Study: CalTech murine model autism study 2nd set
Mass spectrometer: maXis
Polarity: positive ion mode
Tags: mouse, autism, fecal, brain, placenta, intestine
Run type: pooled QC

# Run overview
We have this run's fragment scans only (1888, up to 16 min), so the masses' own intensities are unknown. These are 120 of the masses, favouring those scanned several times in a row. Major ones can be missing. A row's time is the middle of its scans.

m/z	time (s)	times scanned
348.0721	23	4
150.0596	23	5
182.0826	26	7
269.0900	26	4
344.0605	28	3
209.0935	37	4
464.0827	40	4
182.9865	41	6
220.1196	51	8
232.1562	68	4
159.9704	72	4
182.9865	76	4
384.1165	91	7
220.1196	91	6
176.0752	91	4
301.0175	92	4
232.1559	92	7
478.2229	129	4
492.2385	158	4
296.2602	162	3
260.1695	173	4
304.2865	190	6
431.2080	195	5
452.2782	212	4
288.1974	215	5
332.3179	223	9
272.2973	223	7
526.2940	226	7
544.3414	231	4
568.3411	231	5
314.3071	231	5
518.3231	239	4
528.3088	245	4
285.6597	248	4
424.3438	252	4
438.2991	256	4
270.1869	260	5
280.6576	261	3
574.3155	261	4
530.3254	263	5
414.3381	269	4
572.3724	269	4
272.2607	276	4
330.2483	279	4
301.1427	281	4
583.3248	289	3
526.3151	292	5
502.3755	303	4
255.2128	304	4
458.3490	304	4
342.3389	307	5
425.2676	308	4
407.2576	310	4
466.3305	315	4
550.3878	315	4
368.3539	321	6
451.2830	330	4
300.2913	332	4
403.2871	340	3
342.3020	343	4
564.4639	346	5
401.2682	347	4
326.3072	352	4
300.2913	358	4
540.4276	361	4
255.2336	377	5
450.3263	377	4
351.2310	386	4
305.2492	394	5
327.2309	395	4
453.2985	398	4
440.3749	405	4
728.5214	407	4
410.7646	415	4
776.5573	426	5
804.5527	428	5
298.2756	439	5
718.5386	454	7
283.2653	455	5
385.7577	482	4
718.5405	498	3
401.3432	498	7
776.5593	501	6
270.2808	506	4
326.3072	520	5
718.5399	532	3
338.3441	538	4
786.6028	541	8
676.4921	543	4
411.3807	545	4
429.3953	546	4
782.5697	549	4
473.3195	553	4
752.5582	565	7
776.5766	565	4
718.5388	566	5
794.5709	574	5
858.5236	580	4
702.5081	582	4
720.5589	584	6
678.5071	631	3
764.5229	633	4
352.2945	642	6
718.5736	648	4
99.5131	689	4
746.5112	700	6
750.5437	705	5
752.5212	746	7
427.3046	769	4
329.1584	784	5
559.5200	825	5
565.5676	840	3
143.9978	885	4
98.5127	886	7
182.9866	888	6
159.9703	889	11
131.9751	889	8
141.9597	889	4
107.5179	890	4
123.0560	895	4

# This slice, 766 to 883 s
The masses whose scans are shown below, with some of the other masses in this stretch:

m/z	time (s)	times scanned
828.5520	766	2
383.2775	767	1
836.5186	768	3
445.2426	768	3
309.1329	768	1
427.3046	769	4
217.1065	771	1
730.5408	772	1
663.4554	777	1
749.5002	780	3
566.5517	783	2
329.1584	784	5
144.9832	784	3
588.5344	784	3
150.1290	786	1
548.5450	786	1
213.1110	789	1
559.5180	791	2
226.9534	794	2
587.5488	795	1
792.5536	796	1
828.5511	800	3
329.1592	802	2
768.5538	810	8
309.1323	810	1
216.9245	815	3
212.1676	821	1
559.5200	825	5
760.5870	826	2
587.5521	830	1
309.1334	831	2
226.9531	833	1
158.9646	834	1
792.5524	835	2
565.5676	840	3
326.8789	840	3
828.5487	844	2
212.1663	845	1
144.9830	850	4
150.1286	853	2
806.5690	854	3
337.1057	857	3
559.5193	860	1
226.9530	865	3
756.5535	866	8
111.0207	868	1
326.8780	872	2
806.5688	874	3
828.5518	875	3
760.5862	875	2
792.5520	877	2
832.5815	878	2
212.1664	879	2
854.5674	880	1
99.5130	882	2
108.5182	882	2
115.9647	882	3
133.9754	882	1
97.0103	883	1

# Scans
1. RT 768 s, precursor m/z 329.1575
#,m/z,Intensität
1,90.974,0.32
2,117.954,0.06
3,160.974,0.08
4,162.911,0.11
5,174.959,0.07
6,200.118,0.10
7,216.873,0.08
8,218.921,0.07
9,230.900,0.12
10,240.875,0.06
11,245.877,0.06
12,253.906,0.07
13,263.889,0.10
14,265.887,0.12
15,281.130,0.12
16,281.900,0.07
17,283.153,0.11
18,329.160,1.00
Precursor loses CH2O2 to 283.153, C5H7NO3 to 200.118. No confident formula. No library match.

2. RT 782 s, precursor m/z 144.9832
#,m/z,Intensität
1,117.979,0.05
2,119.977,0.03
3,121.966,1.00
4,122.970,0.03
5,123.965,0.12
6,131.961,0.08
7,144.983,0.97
Reads as inorganic or metal-containing ion. Estimated probability 0.80.

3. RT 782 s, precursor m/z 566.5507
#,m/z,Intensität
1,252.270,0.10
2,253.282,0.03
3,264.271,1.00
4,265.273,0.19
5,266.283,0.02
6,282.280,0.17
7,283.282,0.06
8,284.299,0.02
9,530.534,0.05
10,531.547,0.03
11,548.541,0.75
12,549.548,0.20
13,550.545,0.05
[M+H]+ of Cer 18:1;O2/18:0, C36H71NO3 (rule-based lipid annotation).
Peak assignments: 252.270 = C17H34N+; 264.271 = C18H34N+; 282.280 = C18H36NO+; 530.534 = C36H68NO+ (2 H2O lost); 548.541 = C36H70NO2+ (H2O lost)

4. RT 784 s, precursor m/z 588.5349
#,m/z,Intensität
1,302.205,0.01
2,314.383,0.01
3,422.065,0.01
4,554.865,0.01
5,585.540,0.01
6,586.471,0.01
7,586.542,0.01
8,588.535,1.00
Comes out with scan 3, and together they fit one molecule, C36H71NO3, as [M+H]+ there and [M+Na]+ here. The ion is then C36H71NNaO3+.

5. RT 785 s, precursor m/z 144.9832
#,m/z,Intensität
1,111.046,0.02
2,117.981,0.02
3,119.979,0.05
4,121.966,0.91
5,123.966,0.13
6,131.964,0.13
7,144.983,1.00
Reads as inorganic or metal-containing ion. Estimated probability 0.80.

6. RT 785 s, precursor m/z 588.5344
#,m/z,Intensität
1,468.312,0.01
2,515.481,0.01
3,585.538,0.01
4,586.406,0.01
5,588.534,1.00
Elutes with scan 3, and together they fit one molecule, C36H71NO3, as [M+H]+ there and [M+Na]+ here. The ion is then C36H71NNaO3+.

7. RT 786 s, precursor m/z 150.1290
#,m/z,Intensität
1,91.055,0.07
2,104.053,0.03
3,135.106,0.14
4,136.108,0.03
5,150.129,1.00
The ion is C10H16N+. Estimated probability 0.96.
Peak assignments: 91.055 = C7H7+ (C3H9N lost); 150.129 = C10H16N+ precursor

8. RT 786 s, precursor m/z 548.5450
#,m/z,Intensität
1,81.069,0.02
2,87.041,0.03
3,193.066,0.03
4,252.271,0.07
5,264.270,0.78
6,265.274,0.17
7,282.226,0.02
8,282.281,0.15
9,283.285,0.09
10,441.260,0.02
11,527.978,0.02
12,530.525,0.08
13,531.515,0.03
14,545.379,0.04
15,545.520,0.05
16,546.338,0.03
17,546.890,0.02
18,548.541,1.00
Comes out with scan 3, and together they fit one molecule, C36H71NO3, as [M+H]+ there and [M+H-H2O]+ here. So this ion is probably C36H70NO2+.
Peak assignments: 252.271 = C17H34N+; 264.270 = C18H34N+; 282.281 = C18H36NO+; 548.541 = C36H70NO2+ precursor

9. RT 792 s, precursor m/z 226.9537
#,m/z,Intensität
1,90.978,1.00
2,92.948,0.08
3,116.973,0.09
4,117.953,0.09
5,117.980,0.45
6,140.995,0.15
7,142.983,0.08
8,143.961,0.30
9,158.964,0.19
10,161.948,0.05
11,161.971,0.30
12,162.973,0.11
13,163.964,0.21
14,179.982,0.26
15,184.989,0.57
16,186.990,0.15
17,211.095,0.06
Reads as salt cluster ion. This scan alone may not settle the call. Estimated probability 0.78.

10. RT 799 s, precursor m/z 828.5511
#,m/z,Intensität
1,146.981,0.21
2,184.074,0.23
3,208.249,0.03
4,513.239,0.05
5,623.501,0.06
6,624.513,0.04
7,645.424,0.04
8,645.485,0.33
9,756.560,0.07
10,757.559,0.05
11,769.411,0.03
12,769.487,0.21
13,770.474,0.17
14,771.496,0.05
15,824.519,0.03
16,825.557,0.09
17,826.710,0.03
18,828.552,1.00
Ion formula probably C46H80NNaO8P+. This scan alone may not settle the call. Estimated probability 0.70.
Peak assignments: 513.239 = C27H39NaO6P+; 769.487 = C43H71NaO8P+ (C3H9N lost); 770.474 = C42H70NNaO8P+ (C4H10 lost); 771.496 = C43H73NaO8P+ (C3H7N lost); 828.552 = C46H80NNaO8P+ precursor

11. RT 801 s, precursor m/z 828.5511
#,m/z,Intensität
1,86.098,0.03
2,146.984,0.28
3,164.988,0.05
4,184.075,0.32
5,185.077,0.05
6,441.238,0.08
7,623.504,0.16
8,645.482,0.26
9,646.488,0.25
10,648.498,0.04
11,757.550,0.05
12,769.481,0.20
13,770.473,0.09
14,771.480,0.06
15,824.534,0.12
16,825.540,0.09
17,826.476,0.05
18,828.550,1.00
Ion formula probably C46H80NNaO8P+. This scan alone may not settle the call. Estimated probability 0.70.
Peak assignments: 86.098 = C5H12N+; 769.481 = C43H71NaO8P+ (C3H9N lost); 770.473 = C42H70NNaO8P+ (C4H10 lost); 828.550 = C46H80NNaO8P+ precursor

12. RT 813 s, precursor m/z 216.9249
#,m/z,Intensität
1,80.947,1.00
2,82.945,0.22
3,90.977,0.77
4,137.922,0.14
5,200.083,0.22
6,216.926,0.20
Reads as salt cluster ion (C2O2ClF3Na3+). This scan alone may not settle the call. Estimated probability 0.95.

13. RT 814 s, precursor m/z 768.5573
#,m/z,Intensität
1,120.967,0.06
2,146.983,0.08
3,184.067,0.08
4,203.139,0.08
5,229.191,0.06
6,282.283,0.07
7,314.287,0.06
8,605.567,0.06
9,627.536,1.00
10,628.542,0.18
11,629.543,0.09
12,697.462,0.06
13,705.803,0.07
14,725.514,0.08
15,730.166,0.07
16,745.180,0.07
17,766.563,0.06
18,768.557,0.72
The ion is C43H79NO8P+. Estimated probability 0.91. Class: Glycerophospholipids.
Peak assignments: 146.983 = C4H4O4P+; 282.283 = C18H36NO+; 314.287 = C22H36N+; 627.536 = C41H71O4+ (C2H8NO4P lost); 725.514 = C41H74O8P+ (C2H5N lost); 768.557 = C43H79NO8P+ precursor

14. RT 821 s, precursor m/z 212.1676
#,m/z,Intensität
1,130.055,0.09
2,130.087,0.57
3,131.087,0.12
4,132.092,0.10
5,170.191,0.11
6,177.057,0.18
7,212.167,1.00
C12H22NO2+; most likely C12H21NO2 as [M+H]+. No structure assigned.

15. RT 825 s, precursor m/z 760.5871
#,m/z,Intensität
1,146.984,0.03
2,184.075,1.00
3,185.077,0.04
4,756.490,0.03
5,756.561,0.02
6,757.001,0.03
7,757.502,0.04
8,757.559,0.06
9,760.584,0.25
C42H83NO8P+; most likely C42H82NO8P as [M+H]+. No structure assigned. Estimated probability 0.94. Class: Glycerophospholipids.

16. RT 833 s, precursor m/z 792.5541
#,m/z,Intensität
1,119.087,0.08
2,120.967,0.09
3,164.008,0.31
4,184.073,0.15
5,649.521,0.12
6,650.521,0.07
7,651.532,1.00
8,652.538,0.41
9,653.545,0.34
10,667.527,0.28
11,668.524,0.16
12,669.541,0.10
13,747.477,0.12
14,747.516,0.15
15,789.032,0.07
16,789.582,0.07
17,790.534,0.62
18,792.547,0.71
Formula only (level 4): ion C45H79NO8P+; adduct uncertain.
Peak assignments: 119.087 = C9H11+; 184.073 = C5H15NO4P+

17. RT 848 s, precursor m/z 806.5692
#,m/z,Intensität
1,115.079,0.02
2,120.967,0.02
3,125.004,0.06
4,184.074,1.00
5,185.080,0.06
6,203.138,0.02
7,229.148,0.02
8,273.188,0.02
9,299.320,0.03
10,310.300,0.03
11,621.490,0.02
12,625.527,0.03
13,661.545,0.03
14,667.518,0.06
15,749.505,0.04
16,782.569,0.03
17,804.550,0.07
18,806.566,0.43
Level 3: PC 38:6 | C46H80NO8P | [M+H]+.
Peak assignments: 184.074 = C5H15NO4P+; 806.566 = C46H81NO8P+ precursor

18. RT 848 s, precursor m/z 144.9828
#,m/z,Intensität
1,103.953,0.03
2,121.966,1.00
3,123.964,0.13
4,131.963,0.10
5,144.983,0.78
Reads as inorganic or metal-containing ion. Estimated probability 0.80.

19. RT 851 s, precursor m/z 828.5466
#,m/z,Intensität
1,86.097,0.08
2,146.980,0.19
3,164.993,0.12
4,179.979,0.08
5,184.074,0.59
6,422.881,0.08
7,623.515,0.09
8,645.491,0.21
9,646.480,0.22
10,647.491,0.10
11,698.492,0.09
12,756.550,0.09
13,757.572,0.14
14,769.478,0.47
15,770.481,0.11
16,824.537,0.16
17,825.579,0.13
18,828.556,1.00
The ion is C46H80NNaO8P+. Estimated probability 0.92. Class: Glycerophospholipids. This scan alone may not settle the call.
Peak assignments: 86.097 = C5H12N+; 164.993 = C2H7NaO5P+; 769.478 = C43H71NaO8P+ (C3H9N lost); 828.556 = C46H80NNaO8P+ precursor

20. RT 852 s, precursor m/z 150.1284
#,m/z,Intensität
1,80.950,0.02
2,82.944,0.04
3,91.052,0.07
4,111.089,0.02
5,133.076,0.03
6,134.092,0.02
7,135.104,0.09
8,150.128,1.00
The ion is C10H16N+. This scan alone may not settle the call.

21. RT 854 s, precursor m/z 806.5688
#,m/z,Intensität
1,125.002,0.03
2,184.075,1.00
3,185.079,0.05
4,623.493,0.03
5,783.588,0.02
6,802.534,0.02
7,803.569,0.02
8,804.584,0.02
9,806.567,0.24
Level 3: PC 38:6 | C46H80NO8P | [M+H]+.

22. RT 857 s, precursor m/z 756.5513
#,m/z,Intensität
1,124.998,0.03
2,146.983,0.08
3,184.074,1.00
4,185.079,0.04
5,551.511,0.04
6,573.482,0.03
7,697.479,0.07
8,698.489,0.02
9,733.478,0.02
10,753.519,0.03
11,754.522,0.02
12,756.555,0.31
C42H79NO8P+; most likely C42H78NO8P as [M+H]+. No structure assigned. Estimated probability 0.83. Class: Glycerophospholipids. This scan alone may not settle the call.
Peak assignments: 146.983 = C4H4O4P+; 184.074 = C5H15NO4P+; 697.479 = C39H70O8P+ (C3H9N lost); 756.555 = C42H79NO8P+ precursor

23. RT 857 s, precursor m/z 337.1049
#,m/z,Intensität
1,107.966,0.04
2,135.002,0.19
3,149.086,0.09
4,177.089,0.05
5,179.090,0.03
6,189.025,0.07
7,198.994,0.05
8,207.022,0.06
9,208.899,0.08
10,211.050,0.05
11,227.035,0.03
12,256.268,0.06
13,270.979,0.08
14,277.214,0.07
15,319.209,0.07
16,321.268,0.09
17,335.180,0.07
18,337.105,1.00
Ion formula probably C18H18NaO5+. This scan alone may not settle the call.

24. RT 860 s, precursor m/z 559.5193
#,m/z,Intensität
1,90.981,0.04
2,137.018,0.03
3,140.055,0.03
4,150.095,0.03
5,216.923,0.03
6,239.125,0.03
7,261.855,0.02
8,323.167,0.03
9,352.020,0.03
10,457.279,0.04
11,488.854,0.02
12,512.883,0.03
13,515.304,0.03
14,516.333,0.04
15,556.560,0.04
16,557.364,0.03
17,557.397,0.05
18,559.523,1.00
The ion is C34H68N2NaO2+. This ion alone may not settle the call.

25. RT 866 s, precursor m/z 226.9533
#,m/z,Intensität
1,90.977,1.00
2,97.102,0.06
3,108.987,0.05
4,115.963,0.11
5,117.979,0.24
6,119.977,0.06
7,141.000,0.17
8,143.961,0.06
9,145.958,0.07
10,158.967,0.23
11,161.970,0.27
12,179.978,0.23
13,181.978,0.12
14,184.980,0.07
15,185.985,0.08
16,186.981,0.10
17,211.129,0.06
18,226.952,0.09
Reads as salt cluster ion. This scan alone may not settle the call. Estimated probability 0.78.

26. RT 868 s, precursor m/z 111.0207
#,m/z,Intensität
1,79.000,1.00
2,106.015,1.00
Ion formula probably C2H8O3P+. This scan alone may not settle the call.

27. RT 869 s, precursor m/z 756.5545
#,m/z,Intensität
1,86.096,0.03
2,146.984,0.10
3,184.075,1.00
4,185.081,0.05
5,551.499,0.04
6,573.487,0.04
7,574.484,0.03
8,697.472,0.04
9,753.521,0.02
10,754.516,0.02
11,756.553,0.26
C42H79NO8P+; most likely C42H78NO8P as [M+H]+. No structure assigned. Estimated probability 0.94. Class: Glycerophospholipids.
Peak assignments: 146.984 = C4H4O4P+; 185.081 = C9H13O4+; 756.553 = C42H79NO8P+ precursor

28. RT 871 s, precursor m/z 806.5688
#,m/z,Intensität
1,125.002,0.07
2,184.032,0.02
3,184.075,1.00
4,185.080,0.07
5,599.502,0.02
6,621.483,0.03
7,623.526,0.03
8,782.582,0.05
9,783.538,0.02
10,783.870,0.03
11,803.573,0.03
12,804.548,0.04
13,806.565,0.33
PC 38:6, C46H80NO8P, [M+H]+; phosphatidylcholine by its class-specific fragments. Sum composition; the individual chains are not resolved.
Peak assignments: 125.002 = C2H6O4P+; 806.565 = C46H81NO8P+ precursor

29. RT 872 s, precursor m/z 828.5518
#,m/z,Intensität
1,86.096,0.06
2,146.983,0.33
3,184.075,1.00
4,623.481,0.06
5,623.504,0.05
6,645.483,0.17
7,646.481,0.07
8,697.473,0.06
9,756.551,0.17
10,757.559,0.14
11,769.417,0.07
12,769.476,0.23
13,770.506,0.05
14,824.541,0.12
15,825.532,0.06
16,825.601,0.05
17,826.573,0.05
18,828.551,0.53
The ion is C46H80NNaO8P+. Estimated probability 0.94. Class: Glycerophospholipids. This ion alone may not settle the call.
Peak assignments: 86.096 = C5H12N+; 146.983 = C2H5NaO4P+; 769.476 = C43H71NaO8P+ (C3H9N lost); 770.506 = C43H74NNaO7P+ (C3H6O lost); 828.551 = C46H80NNaO8P+ precursor

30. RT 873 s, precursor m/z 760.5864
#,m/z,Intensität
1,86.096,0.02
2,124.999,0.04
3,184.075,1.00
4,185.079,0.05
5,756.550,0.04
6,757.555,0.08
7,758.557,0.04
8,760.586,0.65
phosphatidylcholine; PC 34:1; C42H82NO8P; [M+H]+.

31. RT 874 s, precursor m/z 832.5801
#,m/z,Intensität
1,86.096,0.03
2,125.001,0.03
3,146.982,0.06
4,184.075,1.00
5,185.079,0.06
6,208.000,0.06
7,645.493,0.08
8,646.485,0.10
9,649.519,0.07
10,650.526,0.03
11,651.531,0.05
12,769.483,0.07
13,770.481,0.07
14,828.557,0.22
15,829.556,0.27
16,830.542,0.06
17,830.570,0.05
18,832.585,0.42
Likely the lipid PC 40:7 (C48H82NO8P, [M+H]+). Estimated probability 0.75.
Peak assignments: 208.000 = C5H7NO6P+; 645.493 = C36H70O7P+ (C12H13NO lost); 646.485 = C35H69NO7P+ (C13H14O lost); 832.585 = C48H83NO8P+ precursor

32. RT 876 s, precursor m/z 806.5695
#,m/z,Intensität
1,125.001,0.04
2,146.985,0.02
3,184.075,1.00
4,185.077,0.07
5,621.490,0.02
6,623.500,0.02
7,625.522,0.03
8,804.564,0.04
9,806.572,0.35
C46H81NO8P+; most likely C46H80NO8P as [M+H]+. No structure assigned. Estimated probability 0.92. Class: Glycerophospholipids.
Peak assignments: 125.001 = C2H6O4P+; 806.572 = C46H81NO8P+ precursor

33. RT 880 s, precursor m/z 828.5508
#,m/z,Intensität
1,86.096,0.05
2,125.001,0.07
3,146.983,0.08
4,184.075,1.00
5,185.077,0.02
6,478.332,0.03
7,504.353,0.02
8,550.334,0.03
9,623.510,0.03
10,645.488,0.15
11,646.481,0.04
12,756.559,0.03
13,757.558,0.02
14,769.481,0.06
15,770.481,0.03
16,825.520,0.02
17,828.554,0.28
The ion is C46H80NNaO8P+. Estimated probability 0.91. Class: Glycerophospholipids. This ion alone may not settle the call.
Peak assignments: 86.096 = C5H12N+; 146.983 = C2H5NaO4P+; 769.481 = C43H71NaO8P+ (C3H9N lost); 828.554 = C46H80NNaO8P+ precursor

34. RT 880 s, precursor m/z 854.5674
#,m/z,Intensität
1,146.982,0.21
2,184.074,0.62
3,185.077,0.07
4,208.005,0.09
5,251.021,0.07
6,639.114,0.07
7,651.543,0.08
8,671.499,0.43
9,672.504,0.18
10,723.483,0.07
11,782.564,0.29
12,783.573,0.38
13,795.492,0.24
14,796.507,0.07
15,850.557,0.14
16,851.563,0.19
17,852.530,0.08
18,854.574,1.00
Elutes with scan 31, and together they fit one molecule, C48H82NO8P, as [M+H]+ there and [M+Na]+ here. That would make the ion C48H82NNaO8P+.
Peak assignments: 146.982 = C2H5NaO4P+; 795.492 = C45H73NaO8P+ (C3H9N lost); 854.574 = C48H82NNaO8P+ precursor

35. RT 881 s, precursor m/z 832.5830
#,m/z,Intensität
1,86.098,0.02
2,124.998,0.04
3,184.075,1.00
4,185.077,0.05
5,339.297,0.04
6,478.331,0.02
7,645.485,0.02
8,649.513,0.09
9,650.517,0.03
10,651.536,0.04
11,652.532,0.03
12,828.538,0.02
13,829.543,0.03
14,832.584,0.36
Fragments are those of a phosphatidylcholine. Mass fits PC 40:7, C48H82NO8P, as [M+H]+. Sum composition; the individual chains are not resolved.

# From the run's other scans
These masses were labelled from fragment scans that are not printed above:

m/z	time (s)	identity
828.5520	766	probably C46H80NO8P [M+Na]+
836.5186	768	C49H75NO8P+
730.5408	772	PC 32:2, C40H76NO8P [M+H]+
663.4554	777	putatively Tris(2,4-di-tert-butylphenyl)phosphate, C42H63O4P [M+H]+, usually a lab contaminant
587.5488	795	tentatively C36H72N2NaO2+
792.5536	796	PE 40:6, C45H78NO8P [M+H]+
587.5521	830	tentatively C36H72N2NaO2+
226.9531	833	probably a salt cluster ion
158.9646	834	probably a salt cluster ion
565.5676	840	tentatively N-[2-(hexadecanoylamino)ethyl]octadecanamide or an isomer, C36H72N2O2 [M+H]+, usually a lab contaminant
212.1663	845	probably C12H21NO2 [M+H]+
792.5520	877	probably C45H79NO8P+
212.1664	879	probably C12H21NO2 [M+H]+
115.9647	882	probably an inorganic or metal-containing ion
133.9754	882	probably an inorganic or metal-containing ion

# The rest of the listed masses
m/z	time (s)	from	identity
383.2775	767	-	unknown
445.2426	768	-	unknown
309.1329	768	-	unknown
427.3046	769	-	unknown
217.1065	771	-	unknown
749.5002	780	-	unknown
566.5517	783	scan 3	Cer 18:1;O2/18:0, C36H71NO3 [M+H]+
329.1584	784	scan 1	unknown
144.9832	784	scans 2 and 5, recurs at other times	probably an inorganic or metal-containing ion (perhaps background, or a peak's tail)
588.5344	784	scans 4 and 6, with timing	probably [M+Na]+ of the molecule that gives 566.5517 (Cer 18:1;O2/18:0)
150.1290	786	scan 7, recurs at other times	C10H16N+ (perhaps background, or a peak's tail)
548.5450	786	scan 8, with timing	probably [M+H-H2O]+ of the molecule that gives 566.5517 (Cer 18:1;O2/18:0)
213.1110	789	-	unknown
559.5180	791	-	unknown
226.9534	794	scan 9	probably a salt cluster ion
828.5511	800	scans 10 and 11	tentatively C46H80NNaO8P+
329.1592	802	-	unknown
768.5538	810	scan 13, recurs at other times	C43H79NO8P+ (perhaps background, or a peak's tail)
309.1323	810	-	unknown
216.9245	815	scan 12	probably a salt cluster ion
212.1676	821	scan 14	probably C12H21NO2 [M+H]+
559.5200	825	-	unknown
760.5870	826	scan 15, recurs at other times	probably C42H82NO8P [M+H]+ (perhaps background, or a peak's tail)
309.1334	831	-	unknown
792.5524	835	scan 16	C45H79NO8P+
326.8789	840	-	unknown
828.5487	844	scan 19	probably C46H80NNaO8P+
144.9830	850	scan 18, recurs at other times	probably an inorganic or metal-containing ion (perhaps background, or a peak's tail)
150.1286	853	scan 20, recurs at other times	probably C10H16N+ (perhaps background, or a peak's tail)
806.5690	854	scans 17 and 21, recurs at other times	PC 38:6, C46H80NO8P [M+H]+ (perhaps background, or a peak's tail)
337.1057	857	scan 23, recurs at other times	tentatively C18H18NaO5+ (perhaps background, or a peak's tail)
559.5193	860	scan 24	probably C34H68N2NaO2+
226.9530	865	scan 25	probably a salt cluster ion
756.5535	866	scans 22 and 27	probably C42H78NO8P [M+H]+
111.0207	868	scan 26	tentatively C2H8O3P+
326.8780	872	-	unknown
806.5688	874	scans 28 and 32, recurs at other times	PC 38:6, C46H80NO8P [M+H]+ (perhaps background, or a peak's tail)
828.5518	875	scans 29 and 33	probably C46H80NNaO8P+
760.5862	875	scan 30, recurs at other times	PC 34:1, C42H82NO8P [M+H]+ (perhaps background, or a peak's tail)
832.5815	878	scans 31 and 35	likely PC 40:7, C48H82NO8P [M+H]+
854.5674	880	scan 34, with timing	probably [M+Na]+ of the molecule that gives 832.5815 (likely PC 40:7)
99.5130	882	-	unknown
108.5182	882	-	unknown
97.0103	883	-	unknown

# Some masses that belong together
- At 783 s, 3 masses probably come from one molecule, Cer 18:1;O2/18:0 (C36H71NO3): 566.5517 [M+H]+, 588.5344 [M+Na]+ and 548.5450 [M+H-H2O]+.
- At 878 s, 2 masses probably come from one molecule, likely PC 40:7 (C48H82NO8P): 832.5815 [M+H]+ and 854.5674 [M+Na]+.